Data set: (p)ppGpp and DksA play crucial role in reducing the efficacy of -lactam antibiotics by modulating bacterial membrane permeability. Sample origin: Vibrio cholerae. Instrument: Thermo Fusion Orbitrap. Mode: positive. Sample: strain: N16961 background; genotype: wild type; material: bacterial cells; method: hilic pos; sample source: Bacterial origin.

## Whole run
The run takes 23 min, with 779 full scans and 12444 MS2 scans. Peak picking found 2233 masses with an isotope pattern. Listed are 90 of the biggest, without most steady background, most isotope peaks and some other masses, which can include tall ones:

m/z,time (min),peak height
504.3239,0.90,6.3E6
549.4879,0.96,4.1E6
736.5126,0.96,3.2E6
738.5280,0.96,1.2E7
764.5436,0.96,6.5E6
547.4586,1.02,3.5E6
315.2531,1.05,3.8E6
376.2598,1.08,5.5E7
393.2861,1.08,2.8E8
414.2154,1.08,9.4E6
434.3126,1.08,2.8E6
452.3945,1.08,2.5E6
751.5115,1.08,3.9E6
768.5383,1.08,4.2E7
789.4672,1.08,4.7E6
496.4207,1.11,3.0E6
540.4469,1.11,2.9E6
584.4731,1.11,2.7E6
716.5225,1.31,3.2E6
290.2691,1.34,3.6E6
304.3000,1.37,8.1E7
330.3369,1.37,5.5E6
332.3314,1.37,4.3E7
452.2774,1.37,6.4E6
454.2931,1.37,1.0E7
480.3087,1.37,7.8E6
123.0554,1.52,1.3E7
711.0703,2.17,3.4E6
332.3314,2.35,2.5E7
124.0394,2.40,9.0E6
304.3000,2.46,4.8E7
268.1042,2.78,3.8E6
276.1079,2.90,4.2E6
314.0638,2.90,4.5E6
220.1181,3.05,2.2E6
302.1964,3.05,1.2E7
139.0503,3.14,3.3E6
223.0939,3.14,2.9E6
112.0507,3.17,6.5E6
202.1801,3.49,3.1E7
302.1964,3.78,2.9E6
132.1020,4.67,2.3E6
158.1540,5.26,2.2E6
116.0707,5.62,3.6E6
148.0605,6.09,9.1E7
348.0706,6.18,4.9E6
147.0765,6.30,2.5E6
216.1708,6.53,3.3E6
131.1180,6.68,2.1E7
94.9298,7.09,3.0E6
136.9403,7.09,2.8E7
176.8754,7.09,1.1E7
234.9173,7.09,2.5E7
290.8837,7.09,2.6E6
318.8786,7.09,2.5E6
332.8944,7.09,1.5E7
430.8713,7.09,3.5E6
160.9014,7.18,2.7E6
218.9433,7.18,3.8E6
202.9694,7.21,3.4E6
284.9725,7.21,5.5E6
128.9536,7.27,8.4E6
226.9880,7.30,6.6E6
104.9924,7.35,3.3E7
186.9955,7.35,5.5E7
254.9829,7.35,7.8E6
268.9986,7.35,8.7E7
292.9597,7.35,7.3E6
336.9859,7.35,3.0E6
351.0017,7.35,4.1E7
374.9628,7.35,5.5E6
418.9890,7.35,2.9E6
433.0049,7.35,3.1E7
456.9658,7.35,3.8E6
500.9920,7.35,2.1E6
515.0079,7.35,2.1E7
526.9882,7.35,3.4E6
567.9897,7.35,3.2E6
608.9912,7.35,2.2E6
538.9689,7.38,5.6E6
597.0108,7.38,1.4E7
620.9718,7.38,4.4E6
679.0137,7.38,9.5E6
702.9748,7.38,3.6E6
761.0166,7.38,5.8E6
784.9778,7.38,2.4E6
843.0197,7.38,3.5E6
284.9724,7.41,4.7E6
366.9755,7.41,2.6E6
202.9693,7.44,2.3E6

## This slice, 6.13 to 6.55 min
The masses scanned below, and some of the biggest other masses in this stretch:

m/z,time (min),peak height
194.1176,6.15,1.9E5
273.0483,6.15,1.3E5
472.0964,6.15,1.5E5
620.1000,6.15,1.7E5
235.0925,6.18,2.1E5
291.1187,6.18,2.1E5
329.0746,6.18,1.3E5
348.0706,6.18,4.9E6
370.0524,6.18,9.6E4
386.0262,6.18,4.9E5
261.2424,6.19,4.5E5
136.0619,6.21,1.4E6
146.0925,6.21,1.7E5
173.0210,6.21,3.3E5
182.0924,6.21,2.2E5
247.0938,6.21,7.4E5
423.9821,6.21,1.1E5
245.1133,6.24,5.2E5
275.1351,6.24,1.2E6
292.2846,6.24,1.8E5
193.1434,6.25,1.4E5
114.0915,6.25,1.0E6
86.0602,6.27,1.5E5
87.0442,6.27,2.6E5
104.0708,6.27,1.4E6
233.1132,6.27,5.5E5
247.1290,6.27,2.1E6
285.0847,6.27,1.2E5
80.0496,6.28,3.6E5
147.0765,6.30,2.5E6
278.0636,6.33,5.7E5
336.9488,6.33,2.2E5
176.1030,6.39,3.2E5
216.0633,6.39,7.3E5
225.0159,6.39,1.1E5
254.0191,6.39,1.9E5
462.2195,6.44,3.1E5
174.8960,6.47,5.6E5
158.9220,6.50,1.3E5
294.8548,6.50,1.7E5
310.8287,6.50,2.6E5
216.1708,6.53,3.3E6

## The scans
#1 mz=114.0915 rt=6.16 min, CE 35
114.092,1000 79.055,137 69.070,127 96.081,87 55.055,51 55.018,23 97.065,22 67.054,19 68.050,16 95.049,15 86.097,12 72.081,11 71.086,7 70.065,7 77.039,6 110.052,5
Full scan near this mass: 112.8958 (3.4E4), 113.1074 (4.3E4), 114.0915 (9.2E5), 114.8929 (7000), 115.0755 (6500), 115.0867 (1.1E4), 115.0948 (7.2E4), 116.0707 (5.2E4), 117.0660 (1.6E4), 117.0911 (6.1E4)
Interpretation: The ion is C6H12NO+.
Assigned peaks:
m/z 114.092 C6H12NO+ (precursor)
m/z 97.065 C6H9O+ loss of NH3
m/z 96.081 C6H10N+ loss of H2O
m/z 86.097 C5H12N+ loss of CO
m/z 79.055 C6H7+ loss of H2O + NH3
m/z 72.081 C4H10N+ loss of C2H2O
m/z 71.086 C5H11+ loss of HNCO
m/z 70.065 C4H8N+ loss of C2H4O
m/z 69.070 C5H9+ loss of CH3NO
m/z 68.050 C4H6N+ loss of C2H6O
m/z 67.054 C5H7+ loss of CH5NO
m/z 55.055 C4H7+ loss of C2H5NO
m/z 55.018 C3H3O+ loss of C3H9N

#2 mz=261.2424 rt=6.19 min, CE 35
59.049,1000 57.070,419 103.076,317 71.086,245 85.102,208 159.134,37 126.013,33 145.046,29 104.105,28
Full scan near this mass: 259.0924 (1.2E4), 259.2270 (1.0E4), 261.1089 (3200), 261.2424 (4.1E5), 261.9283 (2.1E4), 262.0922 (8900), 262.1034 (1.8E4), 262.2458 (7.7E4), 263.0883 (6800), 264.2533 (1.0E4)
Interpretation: C15H33O3+; most likely C15H32O3 as [M+H]+. No structure assigned. Class: Organooxygen compounds.
Structure candidates for C15H32O3 [M+H]+, most likely first:
1-[2-(2-methoxyethoxy)ethoxy]decane, CCCCCCCCCCOCCOCCOC: 0.45
other: 0.55
Assigned peaks:
m/z 103.076 C5H11O2+
m/z 85.102 C6H13+
m/z 71.086 C5H11+
m/z 59.049 C3H7O+
m/z 57.070 C4H9+

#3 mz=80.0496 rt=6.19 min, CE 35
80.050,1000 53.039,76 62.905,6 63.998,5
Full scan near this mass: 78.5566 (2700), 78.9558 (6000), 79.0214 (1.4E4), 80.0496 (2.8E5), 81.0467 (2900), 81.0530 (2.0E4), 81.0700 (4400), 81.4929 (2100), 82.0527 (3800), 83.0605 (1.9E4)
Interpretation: The ion is C5H6N+.
Assigned peaks:
m/z 80.050 C5H6N+ (precursor)
m/z 53.039 C4H5+ loss of HCN

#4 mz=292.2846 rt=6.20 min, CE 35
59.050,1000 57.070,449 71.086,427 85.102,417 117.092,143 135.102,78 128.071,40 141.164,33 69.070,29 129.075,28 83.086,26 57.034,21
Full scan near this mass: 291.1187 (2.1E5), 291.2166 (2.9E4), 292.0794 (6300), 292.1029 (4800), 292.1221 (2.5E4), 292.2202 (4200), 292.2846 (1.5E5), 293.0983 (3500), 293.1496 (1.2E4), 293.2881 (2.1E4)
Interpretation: C16H38NO3+; most likely C16H34O3 as [M+NH4]+. No structure assigned.
Assigned peaks:
m/z 135.102 C6H15O3+
m/z 117.092 C6H13O2+
m/z 85.102 C6H13+
m/z 71.086 C5H11+
m/z 59.050 C3H7O+
m/z 57.070 C4H9+

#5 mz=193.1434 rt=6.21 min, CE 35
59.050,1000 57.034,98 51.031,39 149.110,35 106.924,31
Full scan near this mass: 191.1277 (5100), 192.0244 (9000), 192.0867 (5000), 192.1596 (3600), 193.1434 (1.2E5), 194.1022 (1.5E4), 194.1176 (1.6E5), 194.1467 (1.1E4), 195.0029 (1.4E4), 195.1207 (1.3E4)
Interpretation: The ion is C9H21O4+.
Assigned peaks:
m/z 59.050 C3H7O+
m/z 57.034 C3H5O+

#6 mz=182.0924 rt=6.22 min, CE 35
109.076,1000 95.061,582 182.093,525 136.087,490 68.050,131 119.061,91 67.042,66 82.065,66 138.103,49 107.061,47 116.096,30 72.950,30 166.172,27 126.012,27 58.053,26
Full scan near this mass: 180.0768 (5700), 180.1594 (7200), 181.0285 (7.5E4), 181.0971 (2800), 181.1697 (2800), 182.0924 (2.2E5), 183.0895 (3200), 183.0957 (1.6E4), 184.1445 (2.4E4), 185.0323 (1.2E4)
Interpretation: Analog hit: histidine | NC(Cc1cnc[nH]1)C(=O)O | [M+H]+ | delta +26.0157 | +C2H2. Likely C8H11N3O2, observed as [M+H]+. The formula is firmer than the structure.
Assigned peaks:
m/z 182.093 C8H12N3O2+ (precursor)
m/z 136.087 C7H10N3+ loss of CH2O2
m/z 119.061 C7H7N2+ loss of CH5NO2
m/z 109.076 C6H9N2+ loss of C2H3NO2
m/z 107.061 C6H7N2+ loss of C2H5NO2
m/z 95.061 C5H7N2+ loss of C3H5NO2
m/z 82.065 C5H8N+
m/z 68.050 C4H6N+

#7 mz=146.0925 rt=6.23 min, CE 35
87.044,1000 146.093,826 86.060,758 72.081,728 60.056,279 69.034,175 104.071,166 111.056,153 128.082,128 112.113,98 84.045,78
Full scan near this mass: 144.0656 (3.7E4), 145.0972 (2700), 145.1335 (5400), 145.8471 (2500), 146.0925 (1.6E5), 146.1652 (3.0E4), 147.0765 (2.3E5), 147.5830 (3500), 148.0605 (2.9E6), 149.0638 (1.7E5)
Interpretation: C5H12N3O2+; most likely C5H11N3O2 as [M+H]+. No structure assigned. Class: Carboxylic acids and derivatives.
Structure candidates for C5H11N3O2 [M+H]+, most likely first:
4-guanidinobutanoic acid, NC(N)=NCCCC(=O)O: 0.44
4-(hydrazinylmethylideneamino)butanoic acid, NN=CNCCCC(=O)O: 0.09
other: 0.47
Assigned peaks:
m/z 146.093 C5H12N3O2+ (precursor)
m/z 128.082 C5H10N3O+ loss of H2O
m/z 111.056 C5H7N2O+ loss of H2O + NH3
m/z 104.071 C4H10NO2+ loss of CH2N2
m/z 87.044 C4H7O2+ loss of CH5N3
m/z 86.060 C4H8NO+ loss of CH4N2O
m/z 84.045 C4H6NO+ loss of CH6N2O
m/z 72.081 C4H10N+ loss of CH2N2O2
m/z 69.034 C4H5O+ loss of CH7N3O

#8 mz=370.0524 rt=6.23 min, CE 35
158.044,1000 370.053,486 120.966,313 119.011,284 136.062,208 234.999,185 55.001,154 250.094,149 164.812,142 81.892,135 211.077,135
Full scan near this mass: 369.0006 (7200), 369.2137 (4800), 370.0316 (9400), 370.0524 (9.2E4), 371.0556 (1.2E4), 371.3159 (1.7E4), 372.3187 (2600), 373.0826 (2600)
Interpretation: [M+Na]+, C10H14N5O7P, Nc1ncnc2c1ncn2C1OC(COP(=O)(O)O)C(O)C1O, adenosine 5'-monophosphate [level 2]. Belongs to Nucleosides, nucleotides, and analogues / Purine nucleotides.
Assigned peaks:
m/z 370.053 C10H14N5NaO7P+ (precursor)
m/z 158.044 C5H5N5Na+
m/z 136.062 C5H6N5+ protonated adenine
m/z 119.011 C5H4NaO2+

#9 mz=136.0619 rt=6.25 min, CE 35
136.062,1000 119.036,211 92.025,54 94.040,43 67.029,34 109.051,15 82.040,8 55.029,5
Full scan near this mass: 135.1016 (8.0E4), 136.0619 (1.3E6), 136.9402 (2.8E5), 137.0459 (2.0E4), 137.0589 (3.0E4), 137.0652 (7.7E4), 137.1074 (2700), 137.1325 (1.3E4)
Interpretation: The ion is C5H6N5+. Class: Imidazopyrimidines.
Assigned peaks:
m/z 136.062 C5H6N5+ (precursor)
m/z 119.036 C5H3N4+ loss of NH3
m/z 109.051 C4H5N4+ loss of HCN
m/z 94.040 C4H4N3+ loss of CH2N2
m/z 92.025 C4H2N3+ loss of CH4N2
m/z 67.029 C3H3N2+ loss of C2H3N3

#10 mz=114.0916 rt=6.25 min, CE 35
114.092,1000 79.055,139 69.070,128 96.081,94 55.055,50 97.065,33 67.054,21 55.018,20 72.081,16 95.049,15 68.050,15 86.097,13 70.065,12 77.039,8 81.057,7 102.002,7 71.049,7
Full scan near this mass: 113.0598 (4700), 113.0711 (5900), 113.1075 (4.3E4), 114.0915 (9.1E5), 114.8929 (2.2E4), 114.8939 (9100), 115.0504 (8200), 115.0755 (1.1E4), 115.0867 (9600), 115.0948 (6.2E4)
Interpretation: The ion is C6H12NO+.
Assigned peaks:
m/z 114.092 C6H12NO+ (precursor)
m/z 97.065 C6H9O+ loss of NH3
m/z 96.081 C6H10N+ loss of H2O
m/z 86.097 C5H12N+ loss of CO
m/z 79.055 C6H7+ loss of H2O + NH3
m/z 72.081 C4H10N+ loss of C2H2O
m/z 71.049 C4H7O+ loss of C2H5N
m/z 70.065 C4H8N+ loss of C2H4O
m/z 69.070 C5H9+ loss of CH3NO
m/z 68.050 C4H6N+ loss of C2H6O
m/z 67.054 C5H7+ loss of CH5NO
m/z 55.055 C4H7+ loss of C2H5NO
m/z 55.018 C3H3O+ loss of C3H9N

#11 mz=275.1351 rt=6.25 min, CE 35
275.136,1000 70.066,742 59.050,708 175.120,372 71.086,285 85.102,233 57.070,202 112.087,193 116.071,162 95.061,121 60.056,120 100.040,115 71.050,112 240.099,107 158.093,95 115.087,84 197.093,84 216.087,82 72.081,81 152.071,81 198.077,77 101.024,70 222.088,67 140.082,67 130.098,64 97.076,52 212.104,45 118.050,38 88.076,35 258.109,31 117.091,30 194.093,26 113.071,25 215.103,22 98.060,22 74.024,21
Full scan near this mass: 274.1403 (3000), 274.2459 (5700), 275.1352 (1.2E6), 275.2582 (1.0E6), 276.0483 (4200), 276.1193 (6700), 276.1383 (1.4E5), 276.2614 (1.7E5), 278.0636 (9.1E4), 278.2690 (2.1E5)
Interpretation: C10H19N4O5+; most likely C10H18N4O5 as [M+H]+. No structure assigned. Class: Carboxylic acids and derivatives.
Assigned peaks:
m/z 275.136 C10H19N4O5+ (precursor)
m/z 258.109 C10H16N3O5+ loss of NH3
m/z 240.099 C10H14N3O4+ loss of H2O + NH3
m/z 222.088 C10H12N3O3+ loss of 2 H2O + NH3
m/z 216.087 C9H14NO5+ loss of CH5N3
m/z 212.104 C9H14N3O3+ loss of CH5NO2
m/z 198.077 C9H12NO4+ loss of CH7N3O
m/z 197.093 C9H13N2O3+ loss of CH6N2O2
m/z 175.120 C6H15N4O2+
m/z 158.093 C6H12N3O2+
m/z 152.071 C8H10NO2+
m/z 140.082 C6H10N3O+
m/z 130.098 C5H12N3O+
m/z 118.050 C4H8NO3+
m/z 117.091 C6H13O2+
m/z 116.071 C5H10NO2+
m/z 115.087 C5H11N2O+
m/z 112.087 C5H10N3+
m/z 101.024 C4H5O3+
m/z 100.040 C4H6NO2+
m/z 97.076 C5H9N2+
m/z 95.061 C5H7N2+
m/z 88.076 C4H10NO+
m/z 85.102 C6H13+
m/z 72.081 C4H10N+
m/z 71.086 C5H11+
m/z 71.050 C4H7O+
m/z 70.066 C4H8N+
m/z 59.050 C3H7O+
m/z 57.070 C4H9+

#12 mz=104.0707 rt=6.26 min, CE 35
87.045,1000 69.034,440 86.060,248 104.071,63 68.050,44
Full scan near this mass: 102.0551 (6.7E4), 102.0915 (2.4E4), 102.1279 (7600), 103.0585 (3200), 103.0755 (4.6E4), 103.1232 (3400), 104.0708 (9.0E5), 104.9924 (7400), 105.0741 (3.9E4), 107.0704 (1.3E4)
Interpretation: C4H10NO2+; most likely C4H9NO2 as [M+H]+. No structure assigned.
Structure candidates for C4H9NO2 [M+H]+, most likely first:
gamma-Aminobutyric acid, NCCCC(=O)O: 0.37
other: 0.63
Assigned peaks:
m/z 104.071 C4H10NO2+ (precursor)
m/z 87.045 C4H7O2+ loss of NH3
m/z 86.060 C4H8NO+ loss of H2O
m/z 69.034 C4H5O+ loss of H2O + NH3
m/z 68.050 C4H6N+ loss of 2 H2O

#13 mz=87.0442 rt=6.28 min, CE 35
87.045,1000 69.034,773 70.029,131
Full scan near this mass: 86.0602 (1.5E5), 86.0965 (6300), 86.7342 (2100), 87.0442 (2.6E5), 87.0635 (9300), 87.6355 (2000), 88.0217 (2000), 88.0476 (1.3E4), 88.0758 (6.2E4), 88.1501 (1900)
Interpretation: Appears at about the same time as scan 12, and together they fit one molecule, C4H9NO2, as [M+H]+ there and [M+H-NH3]+ here. That would make the ion C4H7O2+.
Assigned peaks:
m/z 87.045 C4H7O2+ (precursor)
m/z 69.034 C4H5O+ loss of H2O

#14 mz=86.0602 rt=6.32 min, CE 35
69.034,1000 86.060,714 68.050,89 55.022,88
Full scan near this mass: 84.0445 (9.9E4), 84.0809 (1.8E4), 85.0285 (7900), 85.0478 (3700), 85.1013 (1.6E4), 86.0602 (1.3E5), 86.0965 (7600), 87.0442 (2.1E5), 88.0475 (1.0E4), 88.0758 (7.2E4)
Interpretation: Elutes with scan 12, and the two masses fit one molecule, C4H9NO2, as [M+H]+ there and [M+H-H2O]+ here. So this ion is probably C4H8NO+.
Assigned peaks:
m/z 86.060 C4H8NO+ (precursor)
m/z 69.034 C4H5O+ loss of NH3
m/z 68.050 C4H6N+ loss of H2O

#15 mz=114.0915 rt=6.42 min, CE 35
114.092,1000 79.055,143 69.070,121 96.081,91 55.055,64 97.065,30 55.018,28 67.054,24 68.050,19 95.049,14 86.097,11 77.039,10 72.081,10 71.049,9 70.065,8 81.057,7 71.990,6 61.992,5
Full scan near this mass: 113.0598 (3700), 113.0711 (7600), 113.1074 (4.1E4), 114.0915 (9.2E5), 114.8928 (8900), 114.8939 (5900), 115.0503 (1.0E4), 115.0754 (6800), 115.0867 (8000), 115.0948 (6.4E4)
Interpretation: The ion is C6H12NO+.
Assigned peaks:
m/z 114.092 C6H12NO+ (precursor)
m/z 97.065 C6H9O+ loss of NH3
m/z 96.081 C6H10N+ loss of H2O
m/z 86.097 C5H12N+ loss of CO
m/z 79.055 C6H7+ loss of H2O + NH3
m/z 72.081 C4H10N+ loss of C2H2O
m/z 71.049 C4H7O+ loss of C2H5N
m/z 70.065 C4H8N+ loss of C2H4O
m/z 69.070 C5H9+ loss of CH3NO
m/z 68.050 C4H6N+ loss of C2H6O
m/z 67.054 C5H7+ loss of CH5NO
m/z 55.055 C4H7+ loss of C2H5NO
m/z 55.018 C3H3O+ loss of C3H9N

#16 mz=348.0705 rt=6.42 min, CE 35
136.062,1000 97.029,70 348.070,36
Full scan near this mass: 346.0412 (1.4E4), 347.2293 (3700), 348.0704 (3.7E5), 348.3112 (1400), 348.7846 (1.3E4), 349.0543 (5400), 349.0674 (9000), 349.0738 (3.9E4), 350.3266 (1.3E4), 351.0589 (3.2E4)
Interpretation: Elutes with scan 8, and together they fit one molecule, C10H14N5O7P, as [M+Na]+ there and [M+H]+ here. Likely adenosine 5'-monophosphate, Nc1ncnc2c1ncn2C1OC(COP(=O)(O)O)C(O)C1O (C10H14N5O7P, [M+H]+). Class: Purine nucleotides.
Structure candidates for C10H14N5O7P [M+H]+, most likely first:
adenosine 5'-monophosphate, Nc1ncnc2c1ncn2C1OC(COP(=O)(O)O)C(O)C1O: 0.82
other: 0.18
Assigned peaks:
m/z 348.070 C10H15N5O7P+ (precursor)
m/z 136.062 C5H6N5+ protonated adenine
m/z 97.029 C5H5O2+

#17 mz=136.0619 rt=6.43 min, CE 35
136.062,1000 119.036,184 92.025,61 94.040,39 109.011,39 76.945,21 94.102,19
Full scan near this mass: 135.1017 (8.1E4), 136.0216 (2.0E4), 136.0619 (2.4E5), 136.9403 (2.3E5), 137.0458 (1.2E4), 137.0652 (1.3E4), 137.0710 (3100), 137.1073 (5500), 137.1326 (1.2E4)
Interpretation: The ion is C5H6N5+. May be an in-source fragment.
Assigned peaks:
m/z 136.062 C5H6N5+ (precursor)
m/z 119.036 C5H3N4+ loss of NH3
m/z 94.040 C4H4N3+ loss of CH2N2
m/z 92.025 C4H2N3+ loss of CH4N2

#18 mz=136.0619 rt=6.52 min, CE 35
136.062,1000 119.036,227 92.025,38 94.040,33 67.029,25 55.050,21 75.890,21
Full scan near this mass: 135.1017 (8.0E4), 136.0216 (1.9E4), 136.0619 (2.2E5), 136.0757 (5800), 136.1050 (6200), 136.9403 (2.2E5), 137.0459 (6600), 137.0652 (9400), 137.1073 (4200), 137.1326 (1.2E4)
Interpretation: The ion is C5H6N5+. Class: Imidazopyrimidines. May be an in-source fragment.
Assigned peaks:
m/z 136.062 C5H6N5+ (precursor)
m/z 119.036 C5H3N4+ loss of NH3
m/z 94.040 C4H4N3+ loss of CH2N2
m/z 92.025 C4H2N3+ loss of CH4N2
m/z 67.029 C3H3N2+ loss of C2H3N3

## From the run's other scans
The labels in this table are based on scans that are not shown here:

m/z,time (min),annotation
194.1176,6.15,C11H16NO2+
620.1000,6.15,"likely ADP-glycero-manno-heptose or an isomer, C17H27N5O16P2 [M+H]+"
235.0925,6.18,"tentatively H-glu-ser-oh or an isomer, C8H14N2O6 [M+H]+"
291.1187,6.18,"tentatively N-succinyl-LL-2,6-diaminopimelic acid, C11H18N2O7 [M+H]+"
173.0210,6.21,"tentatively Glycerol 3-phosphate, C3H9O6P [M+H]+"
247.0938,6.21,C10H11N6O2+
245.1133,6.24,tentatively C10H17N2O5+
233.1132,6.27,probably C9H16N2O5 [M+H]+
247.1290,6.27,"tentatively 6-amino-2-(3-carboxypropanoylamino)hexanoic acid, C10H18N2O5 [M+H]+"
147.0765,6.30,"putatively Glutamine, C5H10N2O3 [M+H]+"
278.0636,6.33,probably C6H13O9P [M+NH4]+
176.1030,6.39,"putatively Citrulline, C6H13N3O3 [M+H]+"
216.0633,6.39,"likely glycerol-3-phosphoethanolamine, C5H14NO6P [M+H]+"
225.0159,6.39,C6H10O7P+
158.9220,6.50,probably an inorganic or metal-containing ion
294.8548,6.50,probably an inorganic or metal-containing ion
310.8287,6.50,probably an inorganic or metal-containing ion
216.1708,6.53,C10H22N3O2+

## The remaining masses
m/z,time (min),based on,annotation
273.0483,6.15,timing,probably [M+K]+ of the molecule that gives 235.0925 (tentatively H-glu-ser-oh or an isomer)
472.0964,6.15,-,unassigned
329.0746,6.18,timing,"probably [M+K]+ of the molecule that gives 291.1187 (tentatively N-succinyl-LL-2,6-diaminopimelic acid)"
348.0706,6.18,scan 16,"likely adenosine 5'-monophosphate, C10H14N5O7P [M+H]+"
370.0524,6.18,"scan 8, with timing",probably [M+Na]+ of the molecule that gives 348.0706 (likely adenosine 5'-monophosphate)
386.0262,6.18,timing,probably [M+K]+ of the molecule that gives 348.0706 (likely adenosine 5'-monophosphate)
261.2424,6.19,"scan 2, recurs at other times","probably C15H32O3 [M+H]+ (perhaps background, or a peak's tail)"
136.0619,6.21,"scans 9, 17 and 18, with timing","C5H6N5+, probably an in-source fragment of the molecule that gives 348.0706 (likely adenosine 5'-monophosphate)"
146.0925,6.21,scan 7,probably C5H11N3O2 [M+H]+
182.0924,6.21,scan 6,probably C8H11N3O2 [M+H]+
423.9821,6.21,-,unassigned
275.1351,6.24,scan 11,probably C10H18N4O5 [M+H]+
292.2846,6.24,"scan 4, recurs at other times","probably C16H34O3 [M+NH4]+ (perhaps background, or a peak's tail)"
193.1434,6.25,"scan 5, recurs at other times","C9H21O4+ (perhaps background, or a peak's tail)"
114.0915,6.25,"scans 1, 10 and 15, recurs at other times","C6H12NO+ (perhaps background, or a peak's tail)"
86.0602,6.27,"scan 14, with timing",probably [M+H-H2O]+ of the molecule that gives 104.0708 (C4H9NO2)
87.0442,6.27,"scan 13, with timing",probably [M+H-NH3]+ of the molecule that gives 104.0708 (C4H9NO2)
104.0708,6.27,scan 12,probably C4H9NO2 [M+H]+
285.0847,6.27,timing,probably [M+K]+ of the molecule that gives 247.1290 (C10H18N2O5)
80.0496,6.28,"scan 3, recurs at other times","C5H6N+ (perhaps background, or a peak's tail)"
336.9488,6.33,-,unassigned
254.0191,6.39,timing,probably [M+K]+ of the molecule that gives 216.0633 (likely glycerol-3-phosphoethanolamine)
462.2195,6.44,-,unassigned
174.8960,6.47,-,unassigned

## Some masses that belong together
- At 6.18 min, 4 masses probably come from one molecule, likely adenosine 5'-monophosphate (C10H14N5O7P): 348.0706 [M+H]+, 370.0524 [M+Na]+, 386.0262 [M+K]+ and 136.0619 fragment.
- At 6.18 min, 2 masses probably come from one molecule, tentatively N-succinyl-LL-2,6-diaminopimelic acid (C11H18N2O7): 291.1187 [M+H]+ and 329.0746 [M+K]+.
- At 6.18 min, 2 masses probably come from one molecule, tentatively H-glu-ser-oh or an isomer (C8H14N2O6): 235.0925 [M+H]+ and 273.0483 [M+K]+.
- At 6.27 min, 2 masses probably come from one molecule, tentatively 6-amino-2-(3-carboxypropanoylamino)hexanoic acid (C10H18N2O5): 247.1290 [M+H]+ and 285.0847 [M+K]+.
- At 6.27 min, 3 masses probably come from one molecule, C4H9NO2: 104.0708 [M+H]+, 86.0602 [M+H-H2O]+ and 87.0442 [M+H-NH3]+.
- At 6.39 min, 2 masses probably come from one molecule, likely glycerol-3-phosphoethanolamine (C5H14NO6P): 216.0633 [M+H]+ and 254.0191 [M+K]+.